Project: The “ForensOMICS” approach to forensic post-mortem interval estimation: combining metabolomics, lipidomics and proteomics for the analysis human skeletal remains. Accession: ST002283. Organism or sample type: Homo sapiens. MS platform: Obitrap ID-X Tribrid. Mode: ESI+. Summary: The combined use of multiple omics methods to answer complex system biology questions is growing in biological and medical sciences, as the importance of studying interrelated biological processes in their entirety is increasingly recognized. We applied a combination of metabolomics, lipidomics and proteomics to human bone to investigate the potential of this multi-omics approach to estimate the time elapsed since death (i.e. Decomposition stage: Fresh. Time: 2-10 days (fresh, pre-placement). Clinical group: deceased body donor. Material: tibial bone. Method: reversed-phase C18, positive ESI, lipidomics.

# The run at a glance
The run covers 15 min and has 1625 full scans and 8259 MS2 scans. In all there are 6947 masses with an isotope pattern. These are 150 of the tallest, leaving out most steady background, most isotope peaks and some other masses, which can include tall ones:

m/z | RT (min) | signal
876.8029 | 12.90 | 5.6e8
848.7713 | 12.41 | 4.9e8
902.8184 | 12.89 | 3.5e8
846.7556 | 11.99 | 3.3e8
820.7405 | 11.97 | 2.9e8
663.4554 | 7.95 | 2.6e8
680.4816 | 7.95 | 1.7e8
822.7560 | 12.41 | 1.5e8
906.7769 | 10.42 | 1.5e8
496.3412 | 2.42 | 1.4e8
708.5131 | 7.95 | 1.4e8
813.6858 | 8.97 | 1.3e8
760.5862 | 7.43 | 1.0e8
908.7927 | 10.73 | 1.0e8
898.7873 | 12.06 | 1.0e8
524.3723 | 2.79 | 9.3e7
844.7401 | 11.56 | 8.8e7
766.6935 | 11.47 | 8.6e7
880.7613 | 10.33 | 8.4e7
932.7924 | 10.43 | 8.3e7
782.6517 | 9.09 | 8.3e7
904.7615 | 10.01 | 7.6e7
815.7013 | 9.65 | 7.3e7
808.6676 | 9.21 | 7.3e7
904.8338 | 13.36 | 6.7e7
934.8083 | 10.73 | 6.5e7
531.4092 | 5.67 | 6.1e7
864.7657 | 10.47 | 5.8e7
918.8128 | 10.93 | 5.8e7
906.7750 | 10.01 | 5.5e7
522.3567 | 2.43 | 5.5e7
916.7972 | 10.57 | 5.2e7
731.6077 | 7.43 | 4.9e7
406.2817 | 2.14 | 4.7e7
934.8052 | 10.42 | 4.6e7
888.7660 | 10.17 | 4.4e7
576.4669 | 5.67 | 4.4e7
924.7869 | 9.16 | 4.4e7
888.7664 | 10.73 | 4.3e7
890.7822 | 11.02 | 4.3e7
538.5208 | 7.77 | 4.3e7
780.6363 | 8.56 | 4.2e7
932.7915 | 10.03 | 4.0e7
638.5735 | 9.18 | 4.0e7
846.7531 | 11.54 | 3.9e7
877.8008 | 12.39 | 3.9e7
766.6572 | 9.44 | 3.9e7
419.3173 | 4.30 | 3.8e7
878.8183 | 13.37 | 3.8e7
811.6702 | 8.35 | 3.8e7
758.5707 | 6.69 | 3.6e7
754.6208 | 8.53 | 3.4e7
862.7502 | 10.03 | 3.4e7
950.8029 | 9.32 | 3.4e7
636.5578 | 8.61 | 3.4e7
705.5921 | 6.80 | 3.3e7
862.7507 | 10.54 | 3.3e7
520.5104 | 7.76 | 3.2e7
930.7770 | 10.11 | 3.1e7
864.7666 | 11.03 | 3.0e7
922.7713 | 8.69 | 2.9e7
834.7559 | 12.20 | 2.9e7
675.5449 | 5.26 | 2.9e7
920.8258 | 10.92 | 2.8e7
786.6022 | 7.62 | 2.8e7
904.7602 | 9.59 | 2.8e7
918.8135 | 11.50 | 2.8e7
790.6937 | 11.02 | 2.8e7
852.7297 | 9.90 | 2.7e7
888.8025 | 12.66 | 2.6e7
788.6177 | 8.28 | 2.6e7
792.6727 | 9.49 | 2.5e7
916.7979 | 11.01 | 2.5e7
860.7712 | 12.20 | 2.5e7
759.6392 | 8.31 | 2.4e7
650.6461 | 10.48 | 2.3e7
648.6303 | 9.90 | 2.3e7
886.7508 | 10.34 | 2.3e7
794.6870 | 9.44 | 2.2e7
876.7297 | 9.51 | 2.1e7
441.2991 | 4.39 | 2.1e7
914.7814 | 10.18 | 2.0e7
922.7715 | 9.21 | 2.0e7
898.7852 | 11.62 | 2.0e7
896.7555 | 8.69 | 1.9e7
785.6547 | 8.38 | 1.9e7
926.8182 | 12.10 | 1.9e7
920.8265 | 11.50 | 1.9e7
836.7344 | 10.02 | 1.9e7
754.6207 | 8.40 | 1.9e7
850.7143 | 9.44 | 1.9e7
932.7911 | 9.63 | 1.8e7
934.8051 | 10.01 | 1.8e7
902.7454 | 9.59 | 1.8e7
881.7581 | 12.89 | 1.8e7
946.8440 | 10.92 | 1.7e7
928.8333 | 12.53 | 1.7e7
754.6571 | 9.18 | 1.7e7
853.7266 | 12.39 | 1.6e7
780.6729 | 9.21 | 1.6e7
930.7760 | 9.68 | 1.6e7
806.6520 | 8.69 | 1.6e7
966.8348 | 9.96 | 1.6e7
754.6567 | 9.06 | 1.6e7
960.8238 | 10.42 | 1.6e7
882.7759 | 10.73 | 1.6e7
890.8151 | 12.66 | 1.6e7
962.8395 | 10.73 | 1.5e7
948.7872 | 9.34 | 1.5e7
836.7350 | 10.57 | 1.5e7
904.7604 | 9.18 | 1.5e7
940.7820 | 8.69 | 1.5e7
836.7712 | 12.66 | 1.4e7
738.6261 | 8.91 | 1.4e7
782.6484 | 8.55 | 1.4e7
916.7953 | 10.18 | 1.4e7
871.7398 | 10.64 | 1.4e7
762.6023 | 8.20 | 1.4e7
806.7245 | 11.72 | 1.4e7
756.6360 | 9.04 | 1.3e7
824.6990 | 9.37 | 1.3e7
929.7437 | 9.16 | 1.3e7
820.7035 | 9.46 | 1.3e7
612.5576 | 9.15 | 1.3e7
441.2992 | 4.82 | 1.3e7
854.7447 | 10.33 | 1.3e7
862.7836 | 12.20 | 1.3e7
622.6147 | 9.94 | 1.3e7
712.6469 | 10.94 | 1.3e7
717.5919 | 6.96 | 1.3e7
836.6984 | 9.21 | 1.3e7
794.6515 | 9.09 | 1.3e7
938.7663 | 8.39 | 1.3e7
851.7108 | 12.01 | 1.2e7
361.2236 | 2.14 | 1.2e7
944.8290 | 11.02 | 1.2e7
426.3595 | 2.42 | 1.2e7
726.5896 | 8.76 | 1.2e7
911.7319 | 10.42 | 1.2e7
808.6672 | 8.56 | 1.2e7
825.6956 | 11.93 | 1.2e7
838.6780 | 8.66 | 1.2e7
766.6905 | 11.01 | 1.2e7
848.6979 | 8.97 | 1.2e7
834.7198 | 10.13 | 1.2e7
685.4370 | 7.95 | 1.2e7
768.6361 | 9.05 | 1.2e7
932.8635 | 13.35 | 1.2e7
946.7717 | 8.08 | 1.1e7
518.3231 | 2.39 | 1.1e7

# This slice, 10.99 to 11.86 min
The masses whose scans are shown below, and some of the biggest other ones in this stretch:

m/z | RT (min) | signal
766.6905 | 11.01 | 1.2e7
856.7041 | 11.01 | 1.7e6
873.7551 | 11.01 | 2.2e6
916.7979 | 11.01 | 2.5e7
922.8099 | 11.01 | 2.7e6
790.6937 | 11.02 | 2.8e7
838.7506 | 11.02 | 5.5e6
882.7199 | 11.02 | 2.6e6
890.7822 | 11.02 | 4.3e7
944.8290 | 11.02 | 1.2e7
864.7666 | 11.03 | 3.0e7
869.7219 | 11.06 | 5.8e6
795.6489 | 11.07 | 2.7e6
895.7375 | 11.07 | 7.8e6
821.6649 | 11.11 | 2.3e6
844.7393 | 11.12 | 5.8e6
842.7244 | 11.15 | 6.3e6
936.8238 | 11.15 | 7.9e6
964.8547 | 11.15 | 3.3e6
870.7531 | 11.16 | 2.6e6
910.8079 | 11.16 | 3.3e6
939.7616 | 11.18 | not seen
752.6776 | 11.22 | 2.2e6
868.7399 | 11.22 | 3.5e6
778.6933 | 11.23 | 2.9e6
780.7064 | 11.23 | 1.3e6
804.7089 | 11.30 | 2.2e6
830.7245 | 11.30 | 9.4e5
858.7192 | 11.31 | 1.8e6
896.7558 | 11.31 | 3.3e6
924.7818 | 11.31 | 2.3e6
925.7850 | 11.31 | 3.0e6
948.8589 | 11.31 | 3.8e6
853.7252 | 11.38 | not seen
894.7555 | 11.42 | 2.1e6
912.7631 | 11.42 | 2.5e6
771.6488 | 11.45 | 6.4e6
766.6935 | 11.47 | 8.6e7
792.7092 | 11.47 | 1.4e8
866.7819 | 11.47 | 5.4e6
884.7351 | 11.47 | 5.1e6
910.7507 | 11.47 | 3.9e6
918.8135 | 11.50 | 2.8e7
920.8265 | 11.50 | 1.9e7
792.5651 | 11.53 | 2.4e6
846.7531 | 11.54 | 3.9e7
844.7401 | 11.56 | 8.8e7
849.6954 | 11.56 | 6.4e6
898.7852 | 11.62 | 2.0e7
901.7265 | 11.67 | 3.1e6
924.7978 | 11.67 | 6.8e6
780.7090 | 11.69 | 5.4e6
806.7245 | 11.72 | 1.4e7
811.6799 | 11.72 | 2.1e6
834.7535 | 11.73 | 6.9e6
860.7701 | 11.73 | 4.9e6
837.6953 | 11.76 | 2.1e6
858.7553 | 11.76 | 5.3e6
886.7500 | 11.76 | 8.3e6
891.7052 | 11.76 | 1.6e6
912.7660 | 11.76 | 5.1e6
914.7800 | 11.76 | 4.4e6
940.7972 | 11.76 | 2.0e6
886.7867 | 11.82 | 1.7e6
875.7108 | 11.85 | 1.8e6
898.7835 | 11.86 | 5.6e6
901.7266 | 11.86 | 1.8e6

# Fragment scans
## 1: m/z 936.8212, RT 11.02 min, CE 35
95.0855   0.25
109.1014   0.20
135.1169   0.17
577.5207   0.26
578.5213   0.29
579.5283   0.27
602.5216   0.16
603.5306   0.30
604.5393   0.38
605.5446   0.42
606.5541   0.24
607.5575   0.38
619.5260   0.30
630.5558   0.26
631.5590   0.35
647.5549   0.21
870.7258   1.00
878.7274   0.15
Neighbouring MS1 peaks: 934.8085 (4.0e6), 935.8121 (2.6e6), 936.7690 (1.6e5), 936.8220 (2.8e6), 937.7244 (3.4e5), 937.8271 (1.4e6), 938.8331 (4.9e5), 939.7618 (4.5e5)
Ion formula probably C57H110NO8+.

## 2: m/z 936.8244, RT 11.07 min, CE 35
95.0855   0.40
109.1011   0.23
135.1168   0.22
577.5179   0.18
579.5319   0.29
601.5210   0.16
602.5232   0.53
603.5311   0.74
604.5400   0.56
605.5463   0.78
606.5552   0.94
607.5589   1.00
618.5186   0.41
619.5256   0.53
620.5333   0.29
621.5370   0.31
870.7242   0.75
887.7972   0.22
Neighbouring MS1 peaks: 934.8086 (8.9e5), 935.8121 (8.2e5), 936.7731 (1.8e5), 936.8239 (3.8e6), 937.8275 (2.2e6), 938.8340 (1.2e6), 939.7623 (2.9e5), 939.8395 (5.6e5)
Ion formula probably C57H110NO8+.

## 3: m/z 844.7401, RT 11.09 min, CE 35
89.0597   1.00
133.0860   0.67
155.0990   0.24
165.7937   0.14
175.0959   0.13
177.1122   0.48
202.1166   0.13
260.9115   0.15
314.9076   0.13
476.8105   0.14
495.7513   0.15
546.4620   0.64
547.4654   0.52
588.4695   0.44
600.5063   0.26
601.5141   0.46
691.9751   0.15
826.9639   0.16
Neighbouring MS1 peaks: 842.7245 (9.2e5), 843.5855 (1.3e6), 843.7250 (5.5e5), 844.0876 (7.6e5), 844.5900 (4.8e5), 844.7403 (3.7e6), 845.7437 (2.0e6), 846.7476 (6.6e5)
C53H98NO6+; most likely C53H94O6 as [M+NH4]+. No structure assigned.

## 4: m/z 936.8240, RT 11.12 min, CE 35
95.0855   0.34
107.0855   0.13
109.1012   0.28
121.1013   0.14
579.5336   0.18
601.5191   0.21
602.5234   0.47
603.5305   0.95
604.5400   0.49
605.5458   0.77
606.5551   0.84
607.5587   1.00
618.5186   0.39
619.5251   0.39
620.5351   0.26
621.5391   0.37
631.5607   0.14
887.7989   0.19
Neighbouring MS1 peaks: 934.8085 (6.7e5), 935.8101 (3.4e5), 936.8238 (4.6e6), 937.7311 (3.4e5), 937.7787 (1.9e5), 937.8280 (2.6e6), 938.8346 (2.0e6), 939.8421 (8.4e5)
Ion formula probably C57H110NO8+.

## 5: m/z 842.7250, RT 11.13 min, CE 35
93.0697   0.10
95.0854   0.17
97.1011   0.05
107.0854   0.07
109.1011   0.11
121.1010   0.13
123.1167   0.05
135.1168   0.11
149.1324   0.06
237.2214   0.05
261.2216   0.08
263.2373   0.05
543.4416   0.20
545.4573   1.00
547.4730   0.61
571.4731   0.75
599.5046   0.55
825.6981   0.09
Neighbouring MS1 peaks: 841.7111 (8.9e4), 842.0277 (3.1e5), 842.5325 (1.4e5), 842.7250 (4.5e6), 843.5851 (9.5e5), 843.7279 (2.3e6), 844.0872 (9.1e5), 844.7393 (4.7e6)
Level 3: TG 50:5 | C53H92O6 | [M+NH4]+.
Fragment ions: 93.0697 = C7H9+; 95.0854 = C7H11+; 97.1011 = C7H13+; 107.0854 = C8H11+; 109.1011 = C8H13+; 121.1010 = C9H13+; 123.1167 = C9H15+; 135.1168 = C10H15+; 149.1324 = C11H17+; 237.2214 = C16H29O+; 261.2216 = C18H29O+; 263.2373 = C18H31O+; 543.4416 = C35H59O4+; 545.4573 = C35H61O4+; 547.4730 = C35H63O4+; 571.4731 = C37H63O4+; 599.5046 = C39H67O4+; 825.6981 = C53H93O6+ loss of NH3

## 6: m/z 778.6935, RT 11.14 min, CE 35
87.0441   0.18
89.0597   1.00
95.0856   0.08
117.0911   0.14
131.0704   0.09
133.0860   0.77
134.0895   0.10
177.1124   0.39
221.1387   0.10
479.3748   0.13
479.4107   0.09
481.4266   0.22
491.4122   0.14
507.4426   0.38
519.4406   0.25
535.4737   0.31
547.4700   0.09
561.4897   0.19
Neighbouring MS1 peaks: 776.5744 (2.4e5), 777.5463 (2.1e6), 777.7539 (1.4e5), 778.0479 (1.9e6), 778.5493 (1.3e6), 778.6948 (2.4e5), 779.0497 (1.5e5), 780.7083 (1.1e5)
Ion formula probably C48H92NO6+.
Fragment ions: 87.0441 = C4H7O2+; 95.0856 = C7H11+; 117.0911 = C6H13O2+; 131.0704 = C6H11O3+; 479.3748 = C29H51O5+; 479.4107 = C30H55O4+; 481.4266 = C30H57O4+; 507.4426 = C32H59O4+; 519.4406 = C33H59O4+; 535.4737 = C34H63O4+; 547.4700 = C35H63O4+; 561.4897 = C36H65O4+

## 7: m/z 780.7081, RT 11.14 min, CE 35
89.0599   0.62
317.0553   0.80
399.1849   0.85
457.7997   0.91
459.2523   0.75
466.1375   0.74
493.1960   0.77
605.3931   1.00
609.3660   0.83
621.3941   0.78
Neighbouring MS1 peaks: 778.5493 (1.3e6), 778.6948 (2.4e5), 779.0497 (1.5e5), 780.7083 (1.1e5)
Ion formula probably C48H94NO6+. A better scan would help confirm this. Some main peaks are unassigned, so the spectrum may be mixed.

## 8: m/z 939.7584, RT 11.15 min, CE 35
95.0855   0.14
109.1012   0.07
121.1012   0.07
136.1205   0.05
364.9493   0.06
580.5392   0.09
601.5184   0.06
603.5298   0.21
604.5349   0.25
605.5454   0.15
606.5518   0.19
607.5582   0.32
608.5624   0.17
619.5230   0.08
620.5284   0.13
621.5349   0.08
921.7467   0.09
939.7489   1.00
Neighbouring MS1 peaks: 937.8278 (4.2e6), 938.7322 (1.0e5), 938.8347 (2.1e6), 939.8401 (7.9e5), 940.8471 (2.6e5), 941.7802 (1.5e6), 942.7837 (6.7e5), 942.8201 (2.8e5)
Neutral losses: H2O to 921.7467. Fragments with one fitting formula: 121.1012 C9H13+, 109.1012 C8H13+, 95.0855 C7H11+.

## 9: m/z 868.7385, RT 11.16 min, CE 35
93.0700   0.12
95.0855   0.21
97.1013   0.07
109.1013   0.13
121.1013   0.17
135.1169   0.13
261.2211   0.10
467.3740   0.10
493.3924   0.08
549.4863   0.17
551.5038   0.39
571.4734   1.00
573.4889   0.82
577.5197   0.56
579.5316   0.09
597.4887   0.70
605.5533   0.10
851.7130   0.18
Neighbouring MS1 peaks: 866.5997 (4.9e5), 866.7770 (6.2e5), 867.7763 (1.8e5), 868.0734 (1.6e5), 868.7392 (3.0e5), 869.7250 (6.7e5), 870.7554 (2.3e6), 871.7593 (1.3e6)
Level 3: TG 52:6 | C55H94O6 | [M+NH4]+. Only the total of carbons and double bonds is known.
Fragment ions: 93.0700 = C7H9+; 95.0855 = C7H11+; 97.1013 = C7H13+; 109.1013 = C8H13+; 121.1013 = C9H13+; 135.1169 = C10H15+; 261.2211 = C18H29O+; 467.3740 = C28H51O5+; 549.4863 = C35H65O4+; 551.5038 = C35H67O4+; 571.4734 = C37H63O4+; 573.4889 = C37H65O4+; 577.5197 = C37H69O4+; 597.4887 = C39H65O4+; 851.7130 = C55H95O6+ loss of NH3

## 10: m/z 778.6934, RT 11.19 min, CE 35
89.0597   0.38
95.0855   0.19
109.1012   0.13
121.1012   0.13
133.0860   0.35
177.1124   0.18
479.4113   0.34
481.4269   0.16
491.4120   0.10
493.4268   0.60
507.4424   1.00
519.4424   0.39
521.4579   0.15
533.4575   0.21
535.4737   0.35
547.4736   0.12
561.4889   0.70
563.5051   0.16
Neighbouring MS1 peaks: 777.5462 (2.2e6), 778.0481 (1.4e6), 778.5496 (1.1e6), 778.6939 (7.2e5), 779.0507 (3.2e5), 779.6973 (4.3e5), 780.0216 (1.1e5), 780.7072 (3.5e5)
C48H92NO6+; most likely C48H88O6 as [M+NH4]+. No structure assigned. Estimated probability 0.97. Class: Glycerolipids.
Fragment ions: 95.0855 = C7H11+; 109.1012 = C8H13+; 121.1012 = C9H13+; 479.4113 = C30H55O4+; 481.4269 = C30H57O4+; 491.4120 = C31H55O4+; 493.4268 = C31H57O4+; 507.4424 = C32H59O4+; 519.4424 = C33H59O4+; 521.4579 = C33H61O4+; 533.4575 = C34H61O4+; 535.4737 = C34H63O4+; 547.4736 = C35H63O4+; 561.4889 = C36H65O4+; 563.5051 = C36H67O4+

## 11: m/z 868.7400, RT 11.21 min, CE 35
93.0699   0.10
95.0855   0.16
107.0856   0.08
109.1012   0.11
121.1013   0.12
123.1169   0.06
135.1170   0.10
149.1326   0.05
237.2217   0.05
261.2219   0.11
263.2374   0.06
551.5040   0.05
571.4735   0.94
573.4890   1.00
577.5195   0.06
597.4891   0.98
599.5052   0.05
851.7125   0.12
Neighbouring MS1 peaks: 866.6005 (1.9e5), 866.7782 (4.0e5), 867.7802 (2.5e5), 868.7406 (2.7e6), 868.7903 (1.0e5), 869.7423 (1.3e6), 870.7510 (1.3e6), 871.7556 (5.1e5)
Level 3: TG 52:6 | C55H94O6 | [M+NH4]+. Only the total of carbons and double bonds is known.
Fragment ions: 93.0699 = C7H9+; 95.0855 = C7H11+; 107.0856 = C8H11+; 109.1012 = C8H13+; 121.1013 = C9H13+; 123.1169 = C9H15+; 135.1170 = C10H15+; 149.1326 = C11H17+; 237.2217 = C16H29O+; 261.2219 = C18H29O+; 263.2374 = C18H31O+; 551.5040 = C35H67O4+; 571.4735 = C37H63O4+; 573.4890 = C37H65O4+; 577.5195 = C37H69O4+; 597.4891 = C39H65O4+; 599.5052 = C39H67O4+; 851.7125 = C55H95O6+ loss of NH3

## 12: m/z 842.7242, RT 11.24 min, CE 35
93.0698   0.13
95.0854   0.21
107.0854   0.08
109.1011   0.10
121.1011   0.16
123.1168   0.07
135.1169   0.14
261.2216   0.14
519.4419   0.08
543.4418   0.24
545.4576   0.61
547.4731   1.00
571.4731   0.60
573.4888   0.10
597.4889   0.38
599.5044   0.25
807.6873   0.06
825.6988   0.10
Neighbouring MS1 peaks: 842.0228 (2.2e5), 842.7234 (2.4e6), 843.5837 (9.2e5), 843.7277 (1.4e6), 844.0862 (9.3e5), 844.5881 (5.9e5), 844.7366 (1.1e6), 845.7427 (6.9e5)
[M+NH4]+ of TG 50:5, C53H92O6 (rule-based lipid annotation). Sum composition; the individual chains are not resolved.
Fragment ions: 93.0698 = C7H9+; 95.0854 = C7H11+; 107.0854 = C8H11+; 109.1011 = C8H13+; 121.1011 = C9H13+; 123.1168 = C9H15+; 135.1169 = C10H15+; 261.2216 = C18H29O+; 519.4419 = C33H59O4+; 543.4418 = C35H59O4+; 545.4576 = C35H61O4+; 547.4731 = C35H63O4+; 571.4731 = C37H63O4+; 573.4888 = C37H65O4+; 597.4889 = C39H65O4+; 599.5044 = C39H67O4+; 807.6873 = C53H91O5+ loss of H2O + NH3; 825.6988 = C53H93O6+ loss of NH3

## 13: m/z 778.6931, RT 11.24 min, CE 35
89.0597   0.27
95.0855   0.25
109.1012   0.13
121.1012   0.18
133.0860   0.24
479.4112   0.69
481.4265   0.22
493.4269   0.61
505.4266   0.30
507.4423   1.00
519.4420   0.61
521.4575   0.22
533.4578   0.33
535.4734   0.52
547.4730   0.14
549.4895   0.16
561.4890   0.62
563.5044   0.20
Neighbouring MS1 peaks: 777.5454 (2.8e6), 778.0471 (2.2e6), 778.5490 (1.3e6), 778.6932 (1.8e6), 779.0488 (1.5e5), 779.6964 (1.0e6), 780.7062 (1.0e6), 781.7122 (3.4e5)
C48H92NO6+; most likely C48H88O6 as [M+NH4]+. No structure assigned. Estimated probability 0.99.
Fragment ions: 95.0855 = C7H11+; 109.1012 = C8H13+; 121.1012 = C9H13+; 479.4112 = C30H55O4+; 481.4265 = C30H57O4+; 493.4269 = C31H57O4+; 505.4266 = C32H57O4+; 507.4423 = C32H59O4+; 519.4420 = C33H59O4+; 521.4575 = C33H61O4+; 533.4578 = C34H61O4+; 535.4734 = C34H63O4+; 547.4730 = C35H63O4+; 549.4895 = C35H65O4+; 561.4890 = C36H65O4+; 563.5044 = C36H67O4+

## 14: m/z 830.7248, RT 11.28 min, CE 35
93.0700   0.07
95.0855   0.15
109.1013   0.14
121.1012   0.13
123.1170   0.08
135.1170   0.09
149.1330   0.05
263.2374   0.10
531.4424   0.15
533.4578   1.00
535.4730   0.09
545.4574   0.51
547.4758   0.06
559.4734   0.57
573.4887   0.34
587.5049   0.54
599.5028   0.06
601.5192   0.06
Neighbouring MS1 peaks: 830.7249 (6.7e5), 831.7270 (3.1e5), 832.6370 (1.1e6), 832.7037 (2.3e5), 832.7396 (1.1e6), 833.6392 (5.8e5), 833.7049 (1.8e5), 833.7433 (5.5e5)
Lipid: TG 49:4 (C52H92O6, [M+NH4]+). Only the total of carbons and double bonds is known.
Fragment ions: 93.0700 = C7H9+; 95.0855 = C7H11+; 109.1013 = C8H13+; 121.1012 = C9H13+; 123.1170 = C9H15+; 135.1170 = C10H15+; 149.1330 = C11H17+; 263.2374 = C18H31O+; 531.4424 = C34H59O4+; 533.4578 = C34H61O4+; 535.4730 = C34H63O4+; 545.4574 = C35H61O4+; 559.4734 = C36H63O4+; 573.4887 = C37H65O4+; 587.5049 = C38H67O4+; 599.5028 = C39H67O4+; 601.5192 = C39H69O4+

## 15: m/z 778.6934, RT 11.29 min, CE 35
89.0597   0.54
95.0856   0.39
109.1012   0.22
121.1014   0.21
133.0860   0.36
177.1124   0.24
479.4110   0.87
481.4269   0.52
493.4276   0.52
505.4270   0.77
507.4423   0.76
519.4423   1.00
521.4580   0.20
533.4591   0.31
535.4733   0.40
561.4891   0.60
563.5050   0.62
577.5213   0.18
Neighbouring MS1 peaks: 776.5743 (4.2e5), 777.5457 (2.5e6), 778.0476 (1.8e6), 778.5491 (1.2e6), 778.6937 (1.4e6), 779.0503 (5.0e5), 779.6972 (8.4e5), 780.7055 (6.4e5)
C48H92NO6+; most likely C48H88O6 as [M+NH4]+. No structure assigned. Estimated probability 0.97. Class: Glycerolipids.
Fragment ions: 95.0856 = C7H11+; 109.1012 = C8H13+; 121.1014 = C9H13+; 479.4110 = C30H55O4+; 481.4269 = C30H57O4+; 493.4276 = C31H57O4+; 505.4270 = C32H57O4+; 507.4423 = C32H59O4+; 519.4423 = C33H59O4+; 521.4580 = C33H61O4+; 533.4591 = C34H61O4+; 535.4733 = C34H63O4+; 561.4891 = C36H65O4+; 563.5050 = C36H67O4+; 577.5213 = C37H69O4+

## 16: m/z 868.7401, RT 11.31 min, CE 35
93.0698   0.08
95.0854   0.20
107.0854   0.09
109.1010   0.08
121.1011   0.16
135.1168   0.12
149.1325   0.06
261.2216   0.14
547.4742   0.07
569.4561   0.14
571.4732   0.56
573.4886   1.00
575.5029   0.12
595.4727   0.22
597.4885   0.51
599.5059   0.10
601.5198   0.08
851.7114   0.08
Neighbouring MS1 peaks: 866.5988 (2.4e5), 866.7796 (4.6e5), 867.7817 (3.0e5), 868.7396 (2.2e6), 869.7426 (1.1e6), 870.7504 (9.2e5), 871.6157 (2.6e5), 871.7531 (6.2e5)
Lipid: TG 52:6 (C55H94O6, [M+NH4]+). Sum composition; the individual chains are not resolved.
Fragment ions: 93.0698 = C7H9+; 95.0854 = C7H11+; 107.0854 = C8H11+; 109.1010 = C8H13+; 121.1011 = C9H13+; 135.1168 = C10H15+; 149.1325 = C11H17+; 261.2216 = C18H29O+; 547.4742 = C35H63O4+; 569.4561 = C37H61O4+; 571.4732 = C37H63O4+; 573.4886 = C37H65O4+; 575.5029 = C37H67O4+; 595.4727 = C39H63O4+; 597.4885 = C39H65O4+; 599.5059 = C39H67O4+; 601.5198 = C39H69O4+; 851.7114 = C55H95O6+ loss of NH3

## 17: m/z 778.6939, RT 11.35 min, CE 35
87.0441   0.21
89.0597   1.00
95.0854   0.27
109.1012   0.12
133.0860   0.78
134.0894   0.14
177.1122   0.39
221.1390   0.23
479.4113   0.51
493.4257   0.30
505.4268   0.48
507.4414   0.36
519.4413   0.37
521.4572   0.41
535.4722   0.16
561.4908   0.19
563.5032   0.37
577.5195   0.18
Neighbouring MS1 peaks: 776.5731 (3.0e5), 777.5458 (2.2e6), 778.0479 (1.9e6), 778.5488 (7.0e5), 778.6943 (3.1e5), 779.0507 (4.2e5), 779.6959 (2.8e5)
Ion formula probably C48H92NO6+.
Fragment ions: 87.0441 = C4H7O2+; 95.0854 = C7H11+; 109.1012 = C8H13+; 479.4113 = C30H55O4+; 493.4257 = C31H57O4+; 505.4268 = C32H57O4+; 507.4414 = C32H59O4+; 519.4413 = C33H59O4+; 521.4572 = C33H61O4+; 535.4722 = C34H63O4+; 563.5032 = C36H67O4+; 577.5195 = C37H69O4+

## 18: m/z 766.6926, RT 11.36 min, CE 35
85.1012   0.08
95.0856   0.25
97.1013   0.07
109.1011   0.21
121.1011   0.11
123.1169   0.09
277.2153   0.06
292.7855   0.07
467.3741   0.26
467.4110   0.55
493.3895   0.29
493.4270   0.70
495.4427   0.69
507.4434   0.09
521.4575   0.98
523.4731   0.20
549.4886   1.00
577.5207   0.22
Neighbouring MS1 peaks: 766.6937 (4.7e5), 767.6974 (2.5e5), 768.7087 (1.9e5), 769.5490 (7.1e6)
Level 3: TG 44:1 | C47H88O6 | [M+NH4]+. Sum composition; the individual chains are not resolved.
Fragment ions: 85.1012 = C6H13+; 95.0856 = C7H11+; 97.1013 = C7H13+; 109.1011 = C8H13+; 121.1011 = C9H13+; 123.1169 = C9H15+; 277.2153 = C18H29O2+; 467.3741 = C28H51O5+; 467.4110 = C29H55O4+; 493.4270 = C31H57O4+; 495.4427 = C31H59O4+; 521.4575 = C33H61O4+; 523.4731 = C33H63O4+; 549.4886 = C35H65O4+; 577.5207 = C37H69O4+

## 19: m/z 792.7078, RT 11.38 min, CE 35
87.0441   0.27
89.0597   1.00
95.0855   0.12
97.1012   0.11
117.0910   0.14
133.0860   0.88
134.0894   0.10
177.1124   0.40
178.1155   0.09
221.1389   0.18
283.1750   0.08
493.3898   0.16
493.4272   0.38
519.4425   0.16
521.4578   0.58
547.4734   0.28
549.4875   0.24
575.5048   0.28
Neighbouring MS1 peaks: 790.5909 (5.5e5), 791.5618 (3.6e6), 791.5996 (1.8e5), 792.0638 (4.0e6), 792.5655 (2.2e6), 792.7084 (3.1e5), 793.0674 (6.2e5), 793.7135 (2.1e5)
Ion formula probably C49H94NO6+.
Fragment ions: 87.0441 = C4H7O2+; 95.0855 = C7H11+; 97.1012 = C7H13+; 117.0910 = C6H13O2+; 493.3898 = C30H53O5+; 493.4272 = C31H57O4+; 519.4425 = C33H59O4+; 521.4578 = C33H61O4+; 547.4734 = C35H63O4+; 549.4875 = C35H65O4+; 575.5048 = C37H67O4+

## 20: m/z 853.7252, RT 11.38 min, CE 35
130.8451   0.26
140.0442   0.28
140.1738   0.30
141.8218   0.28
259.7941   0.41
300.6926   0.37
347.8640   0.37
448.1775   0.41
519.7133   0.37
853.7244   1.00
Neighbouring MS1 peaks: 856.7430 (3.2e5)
Ion formula probably C55H97O6+. Another ion of the same compound would help confirm this. Some main peaks are unassigned, so the spectrum may be mixed.

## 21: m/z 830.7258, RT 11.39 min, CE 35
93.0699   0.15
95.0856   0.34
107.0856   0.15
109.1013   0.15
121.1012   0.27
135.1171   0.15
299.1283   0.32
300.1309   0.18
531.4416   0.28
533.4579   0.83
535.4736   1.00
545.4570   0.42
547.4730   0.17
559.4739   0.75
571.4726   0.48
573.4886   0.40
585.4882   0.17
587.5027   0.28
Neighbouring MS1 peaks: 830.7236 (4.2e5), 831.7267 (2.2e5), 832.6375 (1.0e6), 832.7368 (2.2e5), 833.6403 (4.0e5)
triacylglycerol; TG 49:4; C52H92O6; [M+NH4]+.
Fragment ions: 93.0699 = C7H9+; 95.0856 = C7H11+; 107.0856 = C8H11+; 109.1013 = C8H13+; 121.1012 = C9H13+; 135.1171 = C10H15+; 299.1283 = C18H19O4+; 531.4416 = C34H59O4+; 533.4579 = C34H61O4+; 535.4736 = C34H63O4+; 545.4570 = C35H61O4+; 547.4730 = C35H63O4+; 559.4739 = C36H63O4+; 571.4726 = C37H63O4+; 573.4886 = C37H65O4+; 585.4882 = C38H65O4+; 587.5027 = C38H67O4+

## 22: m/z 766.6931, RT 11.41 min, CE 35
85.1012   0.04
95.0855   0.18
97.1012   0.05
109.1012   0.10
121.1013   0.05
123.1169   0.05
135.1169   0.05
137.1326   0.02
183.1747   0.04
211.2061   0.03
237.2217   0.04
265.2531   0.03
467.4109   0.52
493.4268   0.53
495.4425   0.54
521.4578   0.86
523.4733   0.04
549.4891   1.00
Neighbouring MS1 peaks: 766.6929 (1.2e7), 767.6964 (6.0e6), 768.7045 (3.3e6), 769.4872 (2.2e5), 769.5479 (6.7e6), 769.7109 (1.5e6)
triacylglycerol; TG 44:1; C47H88O6; [M+NH4]+.
Fragment ions: 95.0855 = C7H11+; 97.1012 = C7H13+; 109.1012 = C8H13+; 121.1013 = C9H13+; 123.1169 = C9H15+; 135.1169 = C10H15+; 183.1747 = C12H23O+; 467.4109 = C29H55O4+; 493.4268 = C31H57O4+; 495.4425 = C31H59O4+; 521.4578 = C33H61O4+; 549.4891 = C35H65O4+

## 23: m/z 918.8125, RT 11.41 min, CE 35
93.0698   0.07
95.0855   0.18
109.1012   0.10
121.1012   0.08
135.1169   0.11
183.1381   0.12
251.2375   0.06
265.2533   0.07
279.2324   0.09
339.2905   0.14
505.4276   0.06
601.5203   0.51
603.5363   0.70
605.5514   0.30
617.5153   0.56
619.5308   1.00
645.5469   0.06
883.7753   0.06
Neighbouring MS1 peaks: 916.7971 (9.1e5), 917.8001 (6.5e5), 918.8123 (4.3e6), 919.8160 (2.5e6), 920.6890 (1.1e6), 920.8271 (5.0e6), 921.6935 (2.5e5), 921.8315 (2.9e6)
C57H108NO7+; most likely C57H104O7 as [M+NH4]+. No structure assigned. Estimated probability 0.98.
Fragment ions: 93.0698 = C7H9+; 95.0855 = C7H11+; 109.1012 = C8H13+; 121.1012 = C9H13+; 135.1169 = C10H15+; 183.1381 = C11H19O2+; 251.2375 = C17H31O+; 265.2533 = C18H33O+; 279.2324 = C18H31O2+; 339.2905 = C21H39O3+; 505.4276 = C32H57O4+; 601.5203 = C39H69O4+; 603.5363 = C39H71O4+; 605.5514 = C39H73O4+; 617.5153 = C39H69O5+; 619.5308 = C39H71O5+; 645.5469 = C41H73O5+; 883.7753 = C57H103O6+ loss of H2O + NH3

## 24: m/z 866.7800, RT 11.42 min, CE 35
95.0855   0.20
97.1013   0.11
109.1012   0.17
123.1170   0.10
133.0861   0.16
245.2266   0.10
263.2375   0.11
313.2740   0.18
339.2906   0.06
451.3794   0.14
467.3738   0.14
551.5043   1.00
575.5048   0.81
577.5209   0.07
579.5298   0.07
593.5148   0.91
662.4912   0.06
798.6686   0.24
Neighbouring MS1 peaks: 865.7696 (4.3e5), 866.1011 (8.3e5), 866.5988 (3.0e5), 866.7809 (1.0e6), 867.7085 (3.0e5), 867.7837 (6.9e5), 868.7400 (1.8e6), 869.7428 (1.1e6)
Ion formula probably C53H104NO7+.
Fragment ions: 95.0855 = C7H11+; 97.1013 = C7H13+; 109.1012 = C8H13+; 123.1170 = C9H15+; 245.2266 = C18H29+; 263.2375 = C18H31O+; 313.2740 = C19H37O3+; 339.2906 = C21H39O3+; 451.3794 = C28H51O4+; 467.3738 = C28H51O5+; 551.5043 = C35H67O4+; 577.5209 = C37H69O4+; 593.5148 = C37H69O5+

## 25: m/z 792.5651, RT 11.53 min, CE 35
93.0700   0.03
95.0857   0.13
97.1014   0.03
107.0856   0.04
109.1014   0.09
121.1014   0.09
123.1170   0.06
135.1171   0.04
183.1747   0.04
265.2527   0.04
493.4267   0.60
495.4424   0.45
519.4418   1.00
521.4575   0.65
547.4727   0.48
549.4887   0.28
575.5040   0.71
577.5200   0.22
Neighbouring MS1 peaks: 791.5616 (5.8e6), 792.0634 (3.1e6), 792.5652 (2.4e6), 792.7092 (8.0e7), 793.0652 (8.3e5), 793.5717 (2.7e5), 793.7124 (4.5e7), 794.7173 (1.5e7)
Fragments with one fitting formula: 123.1170 C9H15+, 121.1014 C9H13+, 109.1014 C8H13+, 95.0857 C7H11+. The spectrum may be mixed.

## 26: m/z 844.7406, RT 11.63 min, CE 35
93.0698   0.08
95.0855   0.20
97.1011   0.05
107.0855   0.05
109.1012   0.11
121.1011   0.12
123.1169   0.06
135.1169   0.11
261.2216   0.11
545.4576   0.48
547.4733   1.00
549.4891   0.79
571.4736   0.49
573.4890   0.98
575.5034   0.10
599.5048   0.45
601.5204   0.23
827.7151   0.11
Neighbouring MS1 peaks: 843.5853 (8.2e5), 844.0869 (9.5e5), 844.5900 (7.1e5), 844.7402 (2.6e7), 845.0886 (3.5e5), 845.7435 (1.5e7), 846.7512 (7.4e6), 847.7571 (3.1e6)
[M+NH4]+ of TG 50:4, C53H94O6 (rule-based lipid annotation).
Fragment ions: 93.0698 = C7H9+; 95.0855 = C7H11+; 97.1011 = C7H13+; 107.0855 = C8H11+; 109.1012 = C8H13+; 121.1011 = C9H13+; 123.1169 = C9H15+; 135.1169 = C10H15+; 261.2216 = C18H29O+; 545.4576 = C35H61O4+; 547.4733 = C35H63O4+; 549.4891 = C35H65O4+; 571.4736 = C37H63O4+; 573.4890 = C37H65O4+; 575.5034 = C37H67O4+; 599.5048 = C39H67O4+; 601.5204 = C39H69O4+; 827.7151 = C53H95O6+ loss of NH3

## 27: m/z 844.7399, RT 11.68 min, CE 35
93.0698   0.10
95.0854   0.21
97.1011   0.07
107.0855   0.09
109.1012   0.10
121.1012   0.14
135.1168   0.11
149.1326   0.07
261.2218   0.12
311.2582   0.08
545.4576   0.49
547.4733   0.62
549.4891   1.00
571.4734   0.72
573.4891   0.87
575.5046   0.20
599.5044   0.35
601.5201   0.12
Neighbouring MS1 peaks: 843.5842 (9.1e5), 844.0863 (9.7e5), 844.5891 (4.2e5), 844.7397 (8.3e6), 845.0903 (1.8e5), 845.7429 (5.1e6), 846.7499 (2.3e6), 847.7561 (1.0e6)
[M+NH4]+ of TG 50:4, C53H94O6 (rule-based lipid annotation). Sum composition; the individual chains are not resolved.
Fragment ions: 93.0698 = C7H9+; 95.0854 = C7H11+; 97.1011 = C7H13+; 107.0855 = C8H11+; 109.1012 = C8H13+; 121.1012 = C9H13+; 135.1168 = C10H15+; 149.1326 = C11H17+; 261.2218 = C18H29O+; 311.2582 = C19H35O3+; 545.4576 = C35H61O4+; 547.4733 = C35H63O4+; 549.4891 = C35H65O4+; 571.4734 = C37H63O4+; 573.4891 = C37H65O4+; 575.5046 = C37H67O4+; 599.5044 = C39H67O4+; 601.5201 = C39H69O4+

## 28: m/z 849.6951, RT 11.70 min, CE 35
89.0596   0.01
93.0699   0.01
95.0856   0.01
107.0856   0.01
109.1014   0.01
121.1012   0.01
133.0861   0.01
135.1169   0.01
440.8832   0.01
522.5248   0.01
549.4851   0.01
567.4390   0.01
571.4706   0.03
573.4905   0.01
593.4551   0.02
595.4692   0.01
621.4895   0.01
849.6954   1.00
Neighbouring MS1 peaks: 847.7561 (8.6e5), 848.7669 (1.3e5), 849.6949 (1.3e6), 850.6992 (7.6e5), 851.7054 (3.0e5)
Comes out with scan 26, and the two masses fit one molecule, C53H94O6, as [M+NH4]+ there and [M+Na]+ here. That would make the ion C53H94NaO6+.
Fragment ions: 93.0699 = C7H9+; 95.0856 = C7H11+; 107.0856 = C8H11+; 109.1014 = C8H13+; 121.1012 = C9H13+; 135.1169 = C10H15+; 549.4851 = C33H66NaO4+; 573.4905 = C37H65O4+; 593.4551 = C37H62NaO4+; 595.4692 = C37H64NaO4+; 849.6954 = C53H94NaO6+ precursor

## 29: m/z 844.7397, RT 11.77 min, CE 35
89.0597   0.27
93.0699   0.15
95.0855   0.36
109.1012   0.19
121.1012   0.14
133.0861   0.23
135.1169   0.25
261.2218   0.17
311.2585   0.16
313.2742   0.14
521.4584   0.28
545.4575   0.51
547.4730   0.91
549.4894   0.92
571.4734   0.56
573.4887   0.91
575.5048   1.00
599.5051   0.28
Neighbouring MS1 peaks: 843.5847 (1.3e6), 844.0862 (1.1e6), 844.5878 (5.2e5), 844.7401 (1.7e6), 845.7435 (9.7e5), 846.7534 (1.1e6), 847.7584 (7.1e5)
[M+NH4]+ of TG 50:4, C53H94O6 (rule-based lipid annotation).
Fragment ions: 93.0699 = C7H9+; 95.0855 = C7H11+; 109.1012 = C8H13+; 121.1012 = C9H13+; 135.1169 = C10H15+; 261.2218 = C18H29O+; 311.2585 = C19H35O3+; 313.2742 = C19H37O3+; 521.4584 = C33H61O4+; 545.4575 = C35H61O4+; 547.4730 = C35H63O4+; 549.4894 = C35H65O4+; 571.4734 = C37H63O4+; 573.4887 = C37H65O4+; 575.5048 = C37H67O4+; 599.5051 = C39H67O4+

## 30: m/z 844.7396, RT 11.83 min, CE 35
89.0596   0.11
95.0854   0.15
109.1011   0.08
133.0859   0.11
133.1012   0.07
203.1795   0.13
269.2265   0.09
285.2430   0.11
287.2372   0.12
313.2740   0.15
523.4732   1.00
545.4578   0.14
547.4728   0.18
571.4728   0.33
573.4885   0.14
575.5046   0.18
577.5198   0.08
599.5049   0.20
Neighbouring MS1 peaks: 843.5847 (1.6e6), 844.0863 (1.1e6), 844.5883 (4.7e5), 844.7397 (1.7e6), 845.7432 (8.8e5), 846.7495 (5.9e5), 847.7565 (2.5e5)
Lipid: TG 50:4 (C53H94O6, [M+NH4]+). Sum composition; the individual chains are not resolved.
Fragment ions: 95.0854 = C7H11+; 109.1011 = C8H13+; 203.1795 = C15H23+; 269.2265 = C20H29+; 285.2430 = C17H33O3+; 287.2372 = C20H31O+; 313.2740 = C19H37O3+; 523.4732 = C33H63O4+; 545.4578 = C35H61O4+; 547.4728 = C35H63O4+; 571.4728 = C37H63O4+; 573.4885 = C37H65O4+; 575.5046 = C37H67O4+; 577.5198 = C37H69O4+; 599.5049 = C39H67O4+

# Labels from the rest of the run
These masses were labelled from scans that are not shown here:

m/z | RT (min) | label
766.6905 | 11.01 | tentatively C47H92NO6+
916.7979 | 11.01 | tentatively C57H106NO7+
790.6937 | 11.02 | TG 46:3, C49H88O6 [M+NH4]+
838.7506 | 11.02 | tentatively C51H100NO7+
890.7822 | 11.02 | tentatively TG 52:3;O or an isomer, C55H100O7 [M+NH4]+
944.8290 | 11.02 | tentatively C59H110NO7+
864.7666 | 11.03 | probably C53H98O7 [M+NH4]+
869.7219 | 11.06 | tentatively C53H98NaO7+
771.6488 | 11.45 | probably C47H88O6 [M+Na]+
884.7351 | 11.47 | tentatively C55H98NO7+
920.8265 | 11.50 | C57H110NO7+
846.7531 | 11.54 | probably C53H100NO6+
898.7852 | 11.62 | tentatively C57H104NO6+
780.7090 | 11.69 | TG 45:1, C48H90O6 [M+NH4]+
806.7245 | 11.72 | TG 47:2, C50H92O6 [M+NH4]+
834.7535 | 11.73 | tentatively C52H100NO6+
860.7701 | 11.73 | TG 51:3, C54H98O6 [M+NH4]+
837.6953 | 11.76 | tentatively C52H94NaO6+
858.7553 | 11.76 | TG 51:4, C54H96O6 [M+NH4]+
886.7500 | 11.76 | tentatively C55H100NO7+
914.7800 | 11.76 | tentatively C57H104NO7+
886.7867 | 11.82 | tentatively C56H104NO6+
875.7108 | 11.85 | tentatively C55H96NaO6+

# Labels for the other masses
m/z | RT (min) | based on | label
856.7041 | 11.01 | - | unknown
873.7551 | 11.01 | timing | probably [M+H]+ of the molecule that gives 890.7822 (tentatively TG 52:3;O or an isomer)
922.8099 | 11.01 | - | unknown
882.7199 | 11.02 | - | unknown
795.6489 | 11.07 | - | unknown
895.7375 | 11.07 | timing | probably [M+Na]+ of the molecule that gives 890.7822 (tentatively TG 52:3;O or an isomer)
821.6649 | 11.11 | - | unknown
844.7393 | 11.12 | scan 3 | probably C53H94O6 [M+NH4]+
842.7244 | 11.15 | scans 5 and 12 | TG 50:5, C53H92O6 [M+NH4]+
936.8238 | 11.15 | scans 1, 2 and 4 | tentatively C57H110NO8+
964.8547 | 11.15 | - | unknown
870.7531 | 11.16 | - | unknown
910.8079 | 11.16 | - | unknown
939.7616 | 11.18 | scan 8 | unknown
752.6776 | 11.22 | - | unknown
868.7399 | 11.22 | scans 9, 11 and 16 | TG 52:6, C55H94O6 [M+NH4]+
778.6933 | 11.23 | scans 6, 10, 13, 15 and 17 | probably C48H88O6 [M+NH4]+
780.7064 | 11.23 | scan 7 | tentatively C48H94NO6+ (the spectrum may be mixed)
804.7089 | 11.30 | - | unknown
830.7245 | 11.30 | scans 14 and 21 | TG 49:4, C52H92O6 [M+NH4]+
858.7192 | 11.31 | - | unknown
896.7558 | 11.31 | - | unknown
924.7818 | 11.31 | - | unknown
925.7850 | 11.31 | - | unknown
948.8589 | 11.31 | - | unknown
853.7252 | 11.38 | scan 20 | tentatively C55H97O6+ (the spectrum may be mixed) (not in the survey scan, so doubtful)
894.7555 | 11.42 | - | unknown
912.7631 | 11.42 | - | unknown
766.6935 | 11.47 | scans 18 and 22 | TG 44:1, C47H88O6 [M+NH4]+
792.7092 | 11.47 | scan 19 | tentatively C49H94NO6+
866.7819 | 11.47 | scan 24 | tentatively C53H104NO7+
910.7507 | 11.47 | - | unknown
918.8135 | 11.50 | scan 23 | probably C57H104O7 [M+NH4]+
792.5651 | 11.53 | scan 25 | unknown
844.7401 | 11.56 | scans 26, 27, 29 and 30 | TG 50:4, C53H94O6 [M+NH4]+
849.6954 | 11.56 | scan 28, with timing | probably [M+Na]+ of the molecule that gives 844.7401 (TG 50:4)
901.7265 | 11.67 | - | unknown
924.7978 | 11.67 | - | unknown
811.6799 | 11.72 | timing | probably [M+Na]+ of the molecule that gives 806.7245 (TG 47:2)
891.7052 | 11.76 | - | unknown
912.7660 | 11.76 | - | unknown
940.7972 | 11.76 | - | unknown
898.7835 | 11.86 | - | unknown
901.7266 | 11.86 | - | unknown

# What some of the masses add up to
- At 11.02 min, 3 masses probably come from one molecule, tentatively TG 52:3;O or an isomer (C55H100O7): 890.7822 [M+NH4]+, 873.7551 [M+H]+ and 895.7375 [M+Na]+.
- At 11.56 min, 2 masses probably come from one molecule, TG 50:4 (C53H94O6): 844.7401 [M+NH4]+ and 849.6954 [M+Na]+.
- At 11.72 min, 2 masses probably come from one molecule, TG 47:2 (C50H92O6): 806.7245 [M+NH4]+ and 811.6799 [M+Na]+.